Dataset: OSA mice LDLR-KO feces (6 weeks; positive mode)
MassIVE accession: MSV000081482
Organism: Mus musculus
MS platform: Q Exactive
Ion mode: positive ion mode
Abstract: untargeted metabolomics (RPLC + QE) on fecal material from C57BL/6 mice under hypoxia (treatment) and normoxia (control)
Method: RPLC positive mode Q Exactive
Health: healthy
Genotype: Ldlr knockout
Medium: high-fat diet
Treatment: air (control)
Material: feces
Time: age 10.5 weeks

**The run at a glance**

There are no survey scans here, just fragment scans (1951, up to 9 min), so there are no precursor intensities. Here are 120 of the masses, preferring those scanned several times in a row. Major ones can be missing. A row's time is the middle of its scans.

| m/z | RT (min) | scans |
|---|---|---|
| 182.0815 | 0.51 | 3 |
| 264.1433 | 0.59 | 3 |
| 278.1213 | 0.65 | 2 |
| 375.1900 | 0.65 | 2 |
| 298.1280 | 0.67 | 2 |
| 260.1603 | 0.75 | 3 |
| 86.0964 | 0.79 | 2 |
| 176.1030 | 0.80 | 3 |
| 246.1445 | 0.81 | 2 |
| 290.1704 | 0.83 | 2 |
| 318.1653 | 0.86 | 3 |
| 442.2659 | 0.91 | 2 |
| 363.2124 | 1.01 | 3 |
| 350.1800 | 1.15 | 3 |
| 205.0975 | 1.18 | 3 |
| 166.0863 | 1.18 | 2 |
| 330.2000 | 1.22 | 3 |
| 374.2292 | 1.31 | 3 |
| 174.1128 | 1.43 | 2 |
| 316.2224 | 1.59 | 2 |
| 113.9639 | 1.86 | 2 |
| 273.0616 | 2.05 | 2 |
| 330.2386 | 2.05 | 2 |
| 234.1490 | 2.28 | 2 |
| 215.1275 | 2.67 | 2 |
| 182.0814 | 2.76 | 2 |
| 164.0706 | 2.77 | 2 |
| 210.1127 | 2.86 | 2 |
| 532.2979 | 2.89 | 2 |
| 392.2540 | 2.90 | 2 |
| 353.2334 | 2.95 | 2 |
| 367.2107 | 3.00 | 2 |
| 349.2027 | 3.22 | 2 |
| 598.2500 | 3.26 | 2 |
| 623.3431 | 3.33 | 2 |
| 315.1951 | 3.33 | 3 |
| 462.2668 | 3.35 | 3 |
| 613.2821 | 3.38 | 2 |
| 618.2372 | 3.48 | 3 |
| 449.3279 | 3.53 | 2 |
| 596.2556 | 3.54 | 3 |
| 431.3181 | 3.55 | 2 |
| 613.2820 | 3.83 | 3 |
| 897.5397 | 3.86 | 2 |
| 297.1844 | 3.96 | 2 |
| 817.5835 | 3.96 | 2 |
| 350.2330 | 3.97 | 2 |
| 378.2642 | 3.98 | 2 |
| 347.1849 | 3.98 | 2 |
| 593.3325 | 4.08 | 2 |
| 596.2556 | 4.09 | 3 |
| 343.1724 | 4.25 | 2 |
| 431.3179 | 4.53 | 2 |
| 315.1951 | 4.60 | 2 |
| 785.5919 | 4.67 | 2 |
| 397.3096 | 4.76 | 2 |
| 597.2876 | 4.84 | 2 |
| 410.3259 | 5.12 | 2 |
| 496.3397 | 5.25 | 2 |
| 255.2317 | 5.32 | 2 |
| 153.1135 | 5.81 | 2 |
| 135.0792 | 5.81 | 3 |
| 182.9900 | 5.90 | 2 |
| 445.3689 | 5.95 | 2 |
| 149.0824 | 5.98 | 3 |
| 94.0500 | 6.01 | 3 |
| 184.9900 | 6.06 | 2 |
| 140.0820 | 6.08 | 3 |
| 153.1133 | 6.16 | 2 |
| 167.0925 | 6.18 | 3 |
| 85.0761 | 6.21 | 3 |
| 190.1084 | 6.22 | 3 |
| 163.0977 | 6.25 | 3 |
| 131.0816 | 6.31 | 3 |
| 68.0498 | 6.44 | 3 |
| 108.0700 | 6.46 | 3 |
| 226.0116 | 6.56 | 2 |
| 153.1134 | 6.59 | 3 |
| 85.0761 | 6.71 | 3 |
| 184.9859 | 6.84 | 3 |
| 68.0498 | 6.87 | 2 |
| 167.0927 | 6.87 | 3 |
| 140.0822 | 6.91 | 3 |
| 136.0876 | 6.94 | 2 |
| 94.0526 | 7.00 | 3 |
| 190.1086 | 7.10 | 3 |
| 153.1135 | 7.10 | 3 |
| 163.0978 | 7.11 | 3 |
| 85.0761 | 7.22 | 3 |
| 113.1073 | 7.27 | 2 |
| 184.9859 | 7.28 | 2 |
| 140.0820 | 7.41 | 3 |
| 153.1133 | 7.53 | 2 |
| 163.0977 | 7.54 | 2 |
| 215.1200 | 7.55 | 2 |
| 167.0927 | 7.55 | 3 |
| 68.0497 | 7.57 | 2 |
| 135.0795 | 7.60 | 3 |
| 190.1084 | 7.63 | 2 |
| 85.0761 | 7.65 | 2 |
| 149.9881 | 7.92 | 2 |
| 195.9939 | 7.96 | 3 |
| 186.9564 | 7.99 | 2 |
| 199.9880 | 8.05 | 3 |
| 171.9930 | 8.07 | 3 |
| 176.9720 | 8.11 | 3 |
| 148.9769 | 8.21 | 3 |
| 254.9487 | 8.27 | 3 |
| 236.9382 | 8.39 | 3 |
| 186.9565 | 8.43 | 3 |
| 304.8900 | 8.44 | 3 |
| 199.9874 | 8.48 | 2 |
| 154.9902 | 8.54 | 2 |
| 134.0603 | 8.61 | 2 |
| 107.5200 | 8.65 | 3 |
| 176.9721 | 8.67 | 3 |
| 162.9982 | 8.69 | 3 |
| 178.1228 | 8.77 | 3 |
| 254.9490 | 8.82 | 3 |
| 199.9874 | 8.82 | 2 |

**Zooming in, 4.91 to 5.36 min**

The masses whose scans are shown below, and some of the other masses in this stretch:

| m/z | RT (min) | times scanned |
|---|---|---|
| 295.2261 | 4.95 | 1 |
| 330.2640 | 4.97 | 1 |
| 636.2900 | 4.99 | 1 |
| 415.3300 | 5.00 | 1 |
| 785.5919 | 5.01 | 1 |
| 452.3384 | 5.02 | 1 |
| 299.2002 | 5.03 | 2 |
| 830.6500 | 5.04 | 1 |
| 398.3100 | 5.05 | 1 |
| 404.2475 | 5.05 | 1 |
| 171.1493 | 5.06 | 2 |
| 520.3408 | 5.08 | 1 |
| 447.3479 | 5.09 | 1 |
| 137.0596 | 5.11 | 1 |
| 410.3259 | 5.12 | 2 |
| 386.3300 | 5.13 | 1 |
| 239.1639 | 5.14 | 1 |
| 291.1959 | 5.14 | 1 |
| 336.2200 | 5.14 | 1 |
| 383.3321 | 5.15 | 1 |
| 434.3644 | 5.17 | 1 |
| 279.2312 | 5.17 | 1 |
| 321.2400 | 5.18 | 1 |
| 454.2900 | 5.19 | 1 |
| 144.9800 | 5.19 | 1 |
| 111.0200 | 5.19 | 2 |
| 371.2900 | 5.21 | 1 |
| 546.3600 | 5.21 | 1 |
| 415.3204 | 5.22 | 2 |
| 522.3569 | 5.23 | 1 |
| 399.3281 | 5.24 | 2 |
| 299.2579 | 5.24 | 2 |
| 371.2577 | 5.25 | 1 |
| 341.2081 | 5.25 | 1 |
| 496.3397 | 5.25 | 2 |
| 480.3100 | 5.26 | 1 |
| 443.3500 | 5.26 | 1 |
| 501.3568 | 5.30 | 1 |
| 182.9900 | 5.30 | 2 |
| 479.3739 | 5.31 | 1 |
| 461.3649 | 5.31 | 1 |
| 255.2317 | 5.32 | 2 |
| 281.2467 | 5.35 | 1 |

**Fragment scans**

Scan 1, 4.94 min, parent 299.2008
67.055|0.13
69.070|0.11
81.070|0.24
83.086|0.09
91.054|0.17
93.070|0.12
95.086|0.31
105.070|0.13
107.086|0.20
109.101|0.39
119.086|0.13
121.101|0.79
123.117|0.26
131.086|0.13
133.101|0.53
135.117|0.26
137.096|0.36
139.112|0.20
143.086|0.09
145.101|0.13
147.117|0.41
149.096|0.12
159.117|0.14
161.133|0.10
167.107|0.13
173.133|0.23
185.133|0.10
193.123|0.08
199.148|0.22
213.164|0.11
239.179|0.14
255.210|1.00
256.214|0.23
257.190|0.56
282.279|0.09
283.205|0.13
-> Composition C20H27O2+; not identified further.
Possible structures for C20H26O2 [M+H]+ (probability): CC(C=CC1=CCC2CC1C2(C)C)=CC=CC(C)=CC(=O)O: 10%; 3,4-didehydroretinoic acid, CC(C=CC1=C(C)C=CCC1(C)C)=CC=CC(C)=CC(=O)O: 8%; something else: 82%
Assigned peaks: 67.055 C5H7+; 69.070 C5H9+; 81.070 C6H9+; 83.086 C6H11+; 91.054 C7H7+; 93.070 C7H9+; 95.086 C7H11+; 105.070 C8H9+; 107.086 C8H11+; 109.101 C8H13+; 119.086 C9H11+; 121.101 C9H13+; 123.117 C9H15+; 131.086 C10H11+; 133.101 C10H13+; 135.117 C10H15+; 137.096 C9H13O+; 139.112 C9H15O+; 143.086 C11H11+; 145.101 C11H13+; 147.117 C11H15+; 149.096 C10H13O+; 159.117 C12H15+; 161.133 C12H17+; 167.107 C10H15O2+; 173.133 C13H17+; 185.133 C14H17+; 193.123 C12H17O2+; 199.148 C15H19+; 213.164 C16H21+ loss of C4H6O2; 239.179 C18H23+ loss of C2H4O2; 255.210 C19H27+ loss of CO2; 257.190 C18H25O+ loss of C2H2O

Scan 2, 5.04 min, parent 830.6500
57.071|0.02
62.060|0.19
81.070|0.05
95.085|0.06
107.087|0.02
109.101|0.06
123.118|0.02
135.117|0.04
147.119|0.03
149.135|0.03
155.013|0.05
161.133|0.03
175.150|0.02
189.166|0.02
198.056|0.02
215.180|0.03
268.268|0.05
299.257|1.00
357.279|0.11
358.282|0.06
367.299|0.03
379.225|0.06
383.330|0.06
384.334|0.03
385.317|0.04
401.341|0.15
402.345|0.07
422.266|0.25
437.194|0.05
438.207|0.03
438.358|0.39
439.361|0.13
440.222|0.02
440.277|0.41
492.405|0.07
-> By mass alone: 109.101 C8H13+, 95.085 C7H11+, 62.060 C2H8NO+. Formula: undetermined. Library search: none.

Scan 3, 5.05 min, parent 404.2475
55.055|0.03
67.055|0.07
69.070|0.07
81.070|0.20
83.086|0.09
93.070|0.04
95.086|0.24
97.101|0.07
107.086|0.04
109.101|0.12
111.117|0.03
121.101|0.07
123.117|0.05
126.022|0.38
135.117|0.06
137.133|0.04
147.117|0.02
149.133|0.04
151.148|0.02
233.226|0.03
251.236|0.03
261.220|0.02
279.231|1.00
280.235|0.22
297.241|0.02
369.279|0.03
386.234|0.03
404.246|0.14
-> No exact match. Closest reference: FA 18:3 amide of taurine ([M+H]+ 386.2360), shifted by +18.0106 (+H2O). That gives C20H38NO5S+. The formula is firmer than the structure.
Assigned peaks: 67.055 C5H7+; 81.070 C6H9+; 93.070 C7H9+; 95.086 C7H11+; 107.086 C8H11+; 109.101 C8H13+; 121.101 C9H13+; 123.117 C9H15+; 126.022 C2H8NO3S+; 135.117 C10H15+; 137.133 C10H17+; 147.117 C11H15+; 149.133 C11H17+; 261.220 C18H29O+; 279.231 C18H31O2+; 386.234 C20H36NO4S+ loss of H2O; 404.246 precursor

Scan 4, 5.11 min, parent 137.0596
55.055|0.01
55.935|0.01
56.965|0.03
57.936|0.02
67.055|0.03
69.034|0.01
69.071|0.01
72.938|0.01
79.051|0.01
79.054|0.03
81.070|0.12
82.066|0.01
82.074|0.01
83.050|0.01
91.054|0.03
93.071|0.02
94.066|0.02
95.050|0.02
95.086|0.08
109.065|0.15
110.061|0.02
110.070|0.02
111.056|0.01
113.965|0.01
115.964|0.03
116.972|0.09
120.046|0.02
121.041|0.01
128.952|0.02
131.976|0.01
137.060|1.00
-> Composition C8H9O2+; not identified further.
Assigned peaks: 67.055 C5H7+ loss of C3H2O2; 69.034 C4H5O+ loss of C4H4O; 79.054 C6H7+ loss of C2H2O2; 81.070 C6H9+ loss of C2O2; 83.050 C5H7O+ loss of C3H2O; 91.054 C7H7+ loss of CH2O2; 93.071 C7H9+ loss of CO2; 95.050 C6H7O+ loss of C2H2O; 109.065 C7H9O+ loss of CO; 137.060 precursor

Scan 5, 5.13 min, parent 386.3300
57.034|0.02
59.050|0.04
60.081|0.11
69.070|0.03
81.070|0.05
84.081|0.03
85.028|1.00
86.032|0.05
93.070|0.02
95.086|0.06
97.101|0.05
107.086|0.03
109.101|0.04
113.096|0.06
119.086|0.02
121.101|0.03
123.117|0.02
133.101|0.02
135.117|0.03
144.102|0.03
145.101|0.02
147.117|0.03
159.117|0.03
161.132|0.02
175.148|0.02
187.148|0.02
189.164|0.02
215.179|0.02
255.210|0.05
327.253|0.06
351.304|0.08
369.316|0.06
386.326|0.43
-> Composition C22H44NO4+; not identified further. Class: Fatty Acyls.
Assigned peaks: 59.050 C3H7O+; 60.081 C3H10N+; 81.070 C6H9+; 85.028 C4H5O2+; 95.086 C7H11+; 97.101 C7H13+; 113.096 C7H13O+; 255.210 C19H27+; 327.253 C19H35O4+ loss of C3H9N; 386.326 precursor

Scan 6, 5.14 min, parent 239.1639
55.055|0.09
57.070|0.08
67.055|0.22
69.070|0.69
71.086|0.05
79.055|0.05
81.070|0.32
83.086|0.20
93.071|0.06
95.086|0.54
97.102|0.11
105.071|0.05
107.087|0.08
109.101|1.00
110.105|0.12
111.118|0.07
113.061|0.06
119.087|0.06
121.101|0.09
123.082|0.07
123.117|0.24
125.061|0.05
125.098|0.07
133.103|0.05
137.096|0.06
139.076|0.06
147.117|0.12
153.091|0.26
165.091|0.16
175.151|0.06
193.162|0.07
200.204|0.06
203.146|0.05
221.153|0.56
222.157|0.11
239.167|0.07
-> Composition C14H23O3+; not identified further.
Assigned peaks: 55.055 C4H7+; 57.070 C4H9+; 67.055 C5H7+; 69.070 C5H9+; 71.086 C5H11+; 79.055 C6H7+; 81.070 C6H9+; 83.086 C6H11+; 93.071 C7H9+; 95.086 C7H11+; 97.102 C7H13+; 105.071 C8H9+; 107.087 C8H11+; 109.101 C8H13+; 121.101 C9H13+; 123.117 C9H15+; 137.096 C9H13O+; 139.076 C8H11O2+; 147.117 C11H15+ loss of C3H8O3; 153.091 C9H13O2+ loss of C5H10O; 165.091 C10H13O2+ loss of C4H10O; 221.153 C14H21O2+ loss of H2O

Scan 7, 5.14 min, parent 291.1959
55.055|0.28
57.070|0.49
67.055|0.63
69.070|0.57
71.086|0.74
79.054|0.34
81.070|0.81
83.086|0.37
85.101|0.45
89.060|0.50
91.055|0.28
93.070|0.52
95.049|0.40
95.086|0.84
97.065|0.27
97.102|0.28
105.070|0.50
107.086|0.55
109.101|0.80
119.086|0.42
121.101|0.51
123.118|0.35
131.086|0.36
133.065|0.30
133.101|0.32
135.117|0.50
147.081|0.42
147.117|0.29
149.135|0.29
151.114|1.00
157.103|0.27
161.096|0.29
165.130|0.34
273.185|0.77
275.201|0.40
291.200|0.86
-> Mass differences fit H2O to 273.185. By mass alone: 147.117 C11H15+, 135.117 C10H15+, 133.101 C10H13+, 131.086 C10H11+, 121.101 C9H13+, 119.086 C9H11+, 109.101 C8H13+, 107.086 C8H11+, 105.070 C8H9+, 97.102 C7H13+, 95.086 C7H11+, 93.070 C7H9+, 91.055 C7H7+, 89.060 C4H9O2+, 85.101 C6H13+, 83.086 C6H11+, 81.070 C6H9+, 79.054 C6H7+, 71.086 C5H11+, 69.070 C5H9+, 67.055 C5H7+, 57.070 C4H9+, 55.055 C4H7+. Formula: undetermined. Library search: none.

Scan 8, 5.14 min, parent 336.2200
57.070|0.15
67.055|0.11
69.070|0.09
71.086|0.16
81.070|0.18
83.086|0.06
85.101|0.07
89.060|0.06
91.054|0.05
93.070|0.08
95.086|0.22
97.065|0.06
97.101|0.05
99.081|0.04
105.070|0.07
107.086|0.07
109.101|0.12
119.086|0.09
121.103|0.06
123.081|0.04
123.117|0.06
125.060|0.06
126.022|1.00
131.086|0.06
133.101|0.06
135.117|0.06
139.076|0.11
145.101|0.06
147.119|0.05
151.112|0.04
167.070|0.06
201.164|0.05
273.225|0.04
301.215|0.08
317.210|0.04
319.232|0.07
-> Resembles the [M+H]+ spectrum of FA 15:1 amide of taurine (m/z 348.2203); the precursor differs by -C. Formula C16H33NO4S, [M+H]+. The scaffold is a hypothesis.
Assigned peaks: 57.070 C4H9+; 67.055 C5H7+; 69.070 C5H9+; 71.086 C5H11+; 81.070 C6H9+; 83.086 C6H11+; 85.101 C6H13+; 93.070 C7H9+; 95.086 C7H11+; 97.065 C6H9O+; 97.101 C7H13+; 99.081 C6H11O+; 107.086 C8H11+; 109.101 C8H13+; 123.117 C9H15+; 126.022 C2H8NO3S+; 135.117 C10H15+

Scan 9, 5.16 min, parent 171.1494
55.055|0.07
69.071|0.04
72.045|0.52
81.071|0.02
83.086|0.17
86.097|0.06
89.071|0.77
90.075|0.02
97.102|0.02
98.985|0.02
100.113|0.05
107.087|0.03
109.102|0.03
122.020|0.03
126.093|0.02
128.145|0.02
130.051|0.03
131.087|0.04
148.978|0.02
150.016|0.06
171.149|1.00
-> C9H19N2O+; most likely C9H18N2O as [M+H]+. No structure assigned.
Possible structures for C9H18N2O [M+H]+ (probability): 3-Cyclohexyl-1,1-dimethylurea, CN(C)C(=O)NC1CCCCC1: 15%; something else: 85%
Assigned peaks: 55.055 C4H7+; 69.071 C5H9+; 72.045 C3H6NO+ loss of C6H13N; 83.086 C6H11+ loss of C3H8N2O; 86.097 C5H12N+ loss of C4H7NO; 89.071 C3H9N2O+ loss of C6H10; 100.113 C6H14N+ loss of C3H5NO; 171.149 precursor

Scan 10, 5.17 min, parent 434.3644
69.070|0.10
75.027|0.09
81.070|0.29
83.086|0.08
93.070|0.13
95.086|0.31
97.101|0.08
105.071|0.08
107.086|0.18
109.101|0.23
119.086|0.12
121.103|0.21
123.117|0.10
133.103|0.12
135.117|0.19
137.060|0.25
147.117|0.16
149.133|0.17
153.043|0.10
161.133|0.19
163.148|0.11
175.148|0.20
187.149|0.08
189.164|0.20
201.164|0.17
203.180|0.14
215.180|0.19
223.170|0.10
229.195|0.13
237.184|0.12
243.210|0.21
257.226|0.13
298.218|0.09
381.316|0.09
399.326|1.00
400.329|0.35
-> Composition C27H48NO3+; not identified further. Class: Steroids and steroid derivatives.
Assigned peaks: 69.070 C5H9+; 81.070 C6H9+; 83.086 C6H11+; 93.070 C7H9+; 95.086 C7H11+; 97.101 C7H13+; 105.071 C8H9+; 107.086 C8H11+; 109.101 C8H13+; 119.086 C9H11+; 123.117 C9H15+; 135.117 C10H15+; 137.060 C8H9O2+; 147.117 C11H15+; 149.133 C11H17+; 153.043 C7H7NO3+•; 161.133 C12H17+; 163.148 C12H19+; 175.148 C13H19+; 187.149 C14H19+; 189.164 C14H21+; 201.164 C15H21+; 203.180 C15H23+; 215.180 C16H23+; 223.170 C14H23O2+; 229.195 C17H25+; 237.184 C15H25O2+; 243.210 C18H27+; 257.226 C19H29+; 381.316 C27H41O+ loss of 2 H2O + NH3; 399.326 C27H43O2+ loss of H2O + NH3

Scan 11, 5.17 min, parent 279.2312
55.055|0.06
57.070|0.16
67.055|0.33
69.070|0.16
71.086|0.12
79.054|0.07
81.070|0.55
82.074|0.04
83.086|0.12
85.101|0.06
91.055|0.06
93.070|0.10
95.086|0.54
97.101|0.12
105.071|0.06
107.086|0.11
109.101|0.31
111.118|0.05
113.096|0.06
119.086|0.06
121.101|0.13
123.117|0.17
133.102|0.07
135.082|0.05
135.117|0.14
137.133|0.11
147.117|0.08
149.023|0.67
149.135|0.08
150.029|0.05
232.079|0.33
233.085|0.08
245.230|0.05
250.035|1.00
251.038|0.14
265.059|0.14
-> Composition C18H31O2+; not identified further.
Assigned peaks: 55.055 C4H7+; 57.070 C4H9+; 67.055 C5H7+; 69.070 C5H9+; 71.086 C5H11+; 79.054 C6H7+; 81.070 C6H9+; 83.086 C6H11+; 85.101 C6H13+; 91.055 C7H7+; 93.070 C7H9+; 95.086 C7H11+; 97.101 C7H13+; 107.086 C8H11+; 109.101 C8H13+; 113.096 C7H13O+; 119.086 C9H11+; 121.101 C9H13+; 123.117 C9H15+; 133.102 C10H13+; 135.117 C10H15+; 137.133 C10H17+; 147.117 C11H15+

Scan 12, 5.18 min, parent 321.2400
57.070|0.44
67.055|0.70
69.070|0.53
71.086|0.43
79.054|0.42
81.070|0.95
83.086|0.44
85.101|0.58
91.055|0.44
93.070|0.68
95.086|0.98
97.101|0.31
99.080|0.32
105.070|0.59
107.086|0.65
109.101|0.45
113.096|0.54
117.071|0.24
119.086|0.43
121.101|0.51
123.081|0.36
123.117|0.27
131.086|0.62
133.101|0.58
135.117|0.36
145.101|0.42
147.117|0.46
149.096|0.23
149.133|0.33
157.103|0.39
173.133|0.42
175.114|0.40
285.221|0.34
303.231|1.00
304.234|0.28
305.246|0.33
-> Composition C18H34NaO3+; not identified further. Another ion of the same compound would help confirm this.
Assigned peaks: 57.070 C4H9+; 67.055 C5H7+; 69.070 C5H9+; 71.086 C5H11+; 79.054 C6H7+; 81.070 C6H9+; 83.086 C6H11+; 85.101 C6H13+; 91.055 C7H7+; 93.070 C7H9+; 95.086 C7H11+; 97.101 C7H13+; 99.080 C6H11O+; 105.070 C8H9+; 107.086 C8H11+; 109.101 C8H13+; 113.096 C7H13O+; 119.086 C9H11+; 121.101 C9H13+; 123.081 C8H11O+; 123.117 C9H15+; 131.086 C10H11+; 133.101 C10H13+; 135.117 C10H15+; 145.101 C11H13+; 147.117 C11H15+; 149.096 C10H13O+; 149.133 C11H17+; 173.133 C13H17+; 303.231 C18H32NaO2+ loss of H2O

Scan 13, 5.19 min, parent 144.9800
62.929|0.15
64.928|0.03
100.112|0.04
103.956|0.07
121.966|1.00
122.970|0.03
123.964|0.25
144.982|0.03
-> Likely inorganic or metal-containing ion.

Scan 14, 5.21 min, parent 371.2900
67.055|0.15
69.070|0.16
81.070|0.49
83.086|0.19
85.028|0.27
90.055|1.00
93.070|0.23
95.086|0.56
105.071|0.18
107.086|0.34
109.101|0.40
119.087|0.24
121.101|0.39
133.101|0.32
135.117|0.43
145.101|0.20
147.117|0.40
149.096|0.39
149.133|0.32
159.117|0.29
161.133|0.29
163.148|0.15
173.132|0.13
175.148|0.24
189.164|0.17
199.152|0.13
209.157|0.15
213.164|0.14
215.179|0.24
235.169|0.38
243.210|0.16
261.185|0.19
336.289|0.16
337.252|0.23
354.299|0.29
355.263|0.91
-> By mass alone: 163.148 C12H19+, 161.133 C12H17+, 159.117 C12H15+, 149.133 C11H17+, 147.117 C11H15+, 145.101 C11H13+, 135.117 C10H15+, 133.101 C10H13+, 121.101 C9H13+, 109.101 C8H13+, 107.086 C8H11+, 105.071 C8H9+, 95.086 C7H11+, 93.070 C7H9+, 90.055 C3H8NO2+, 85.028 C4H5O2+, 83.086 C6H11+, 81.070 C6H9+, 69.070 C5H9+, 67.055 C5H7+. Formula: undetermined. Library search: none.

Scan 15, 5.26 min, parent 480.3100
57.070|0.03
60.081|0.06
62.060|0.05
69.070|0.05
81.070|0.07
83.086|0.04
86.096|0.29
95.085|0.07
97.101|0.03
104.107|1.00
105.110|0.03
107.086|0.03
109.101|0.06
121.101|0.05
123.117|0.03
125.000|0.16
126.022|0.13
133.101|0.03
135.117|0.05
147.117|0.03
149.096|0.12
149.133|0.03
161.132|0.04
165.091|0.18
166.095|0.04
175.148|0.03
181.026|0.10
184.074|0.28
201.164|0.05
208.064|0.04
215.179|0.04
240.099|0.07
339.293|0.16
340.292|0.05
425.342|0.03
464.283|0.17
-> Tentative composition C23H47NO7P+. Class: Glycerophospholipids.
Assigned peaks: 60.081 C3H10N+; 62.060 C2H8NO+; 69.070 C5H9+; 81.070 C6H9+; 83.086 C6H11+; 86.096 C5H12N+; 95.085 C7H11+; 104.107 C5H14NO+; 109.101 C8H13+; 121.101 C9H13+; 125.000 C2H6O4P+; 135.117 C10H15+; 149.096 C10H13O+; 161.132 C12H17+; 165.091 C10H13O2+; 181.026 C5H10O5P+; 184.074 C5H15NO4P+; 201.164 C15H21+; 240.099 C8H19NO5P+

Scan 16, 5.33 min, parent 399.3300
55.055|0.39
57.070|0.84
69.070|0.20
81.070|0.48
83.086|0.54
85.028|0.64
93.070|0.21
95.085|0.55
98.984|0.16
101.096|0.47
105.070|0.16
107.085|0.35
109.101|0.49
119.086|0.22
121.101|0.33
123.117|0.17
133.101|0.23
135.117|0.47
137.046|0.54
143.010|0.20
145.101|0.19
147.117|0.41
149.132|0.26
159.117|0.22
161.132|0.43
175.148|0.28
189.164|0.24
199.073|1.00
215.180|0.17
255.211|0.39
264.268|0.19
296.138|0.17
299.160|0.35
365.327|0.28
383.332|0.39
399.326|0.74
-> By mass alone: 161.132 C12H17+, 159.117 C12H15+, 149.132 C11H17+, 147.117 C11H15+, 145.101 C11H13+, 135.117 C10H15+, 133.101 C10H13+, 123.117 C9H15+, 121.101 C9H13+, 119.086 C9H11+, 109.101 C8H13+, 107.085 C8H11+, 105.070 C8H9+, 95.085 C7H11+, 93.070 C7H9+, 85.028 C4H5O2+, 83.086 C6H11+, 81.070 C6H9+, 69.070 C5H9+, 57.070 C4H9+, 55.055 C4H7+. Formula: undetermined. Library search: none.

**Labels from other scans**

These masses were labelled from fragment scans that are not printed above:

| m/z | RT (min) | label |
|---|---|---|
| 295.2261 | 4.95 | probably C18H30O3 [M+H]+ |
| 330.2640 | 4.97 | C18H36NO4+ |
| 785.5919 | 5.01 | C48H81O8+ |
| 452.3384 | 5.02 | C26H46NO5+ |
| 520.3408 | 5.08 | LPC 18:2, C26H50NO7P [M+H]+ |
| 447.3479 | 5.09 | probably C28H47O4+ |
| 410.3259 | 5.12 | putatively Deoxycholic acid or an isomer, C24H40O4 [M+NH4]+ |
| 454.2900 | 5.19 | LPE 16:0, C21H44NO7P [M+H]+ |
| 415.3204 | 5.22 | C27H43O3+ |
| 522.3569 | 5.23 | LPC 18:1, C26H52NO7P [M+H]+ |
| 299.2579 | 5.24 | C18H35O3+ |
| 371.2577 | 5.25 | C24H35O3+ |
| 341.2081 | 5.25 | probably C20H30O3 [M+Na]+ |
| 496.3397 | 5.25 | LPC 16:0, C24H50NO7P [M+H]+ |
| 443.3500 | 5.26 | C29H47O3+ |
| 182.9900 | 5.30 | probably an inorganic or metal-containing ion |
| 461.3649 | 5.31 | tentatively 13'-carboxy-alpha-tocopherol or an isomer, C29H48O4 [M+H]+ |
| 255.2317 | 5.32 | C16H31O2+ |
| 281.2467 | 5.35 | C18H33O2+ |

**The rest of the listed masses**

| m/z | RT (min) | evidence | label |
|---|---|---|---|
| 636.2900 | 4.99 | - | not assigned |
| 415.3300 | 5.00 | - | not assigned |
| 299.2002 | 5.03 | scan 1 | C20H27O2+ |
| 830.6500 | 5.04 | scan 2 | not assigned |
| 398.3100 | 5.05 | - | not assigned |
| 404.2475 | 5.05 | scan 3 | C20H38NO5S+ |
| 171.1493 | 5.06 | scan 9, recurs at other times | probably C9H18N2O [M+H]+ (perhaps background, or a peak's tail) |
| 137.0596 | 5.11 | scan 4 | C8H9O2+ |
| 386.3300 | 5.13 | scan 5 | C22H44NO4+ |
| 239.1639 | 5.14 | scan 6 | C14H23O3+ |
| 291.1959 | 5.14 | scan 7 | not assigned |
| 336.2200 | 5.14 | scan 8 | probably C16H33NO4S [M+H]+ |
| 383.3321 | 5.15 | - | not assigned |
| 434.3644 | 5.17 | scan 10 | C27H48NO3+ |
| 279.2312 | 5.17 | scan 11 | C18H31O2+ |
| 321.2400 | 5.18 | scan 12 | probably C18H34NaO3+ |
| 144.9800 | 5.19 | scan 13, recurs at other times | probably an inorganic or metal-containing ion (perhaps background, or a peak's tail) |
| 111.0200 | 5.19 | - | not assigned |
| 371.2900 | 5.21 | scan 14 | not assigned |
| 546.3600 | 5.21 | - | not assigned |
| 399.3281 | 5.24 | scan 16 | not assigned |
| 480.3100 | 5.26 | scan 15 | tentatively C23H47NO7P+ |
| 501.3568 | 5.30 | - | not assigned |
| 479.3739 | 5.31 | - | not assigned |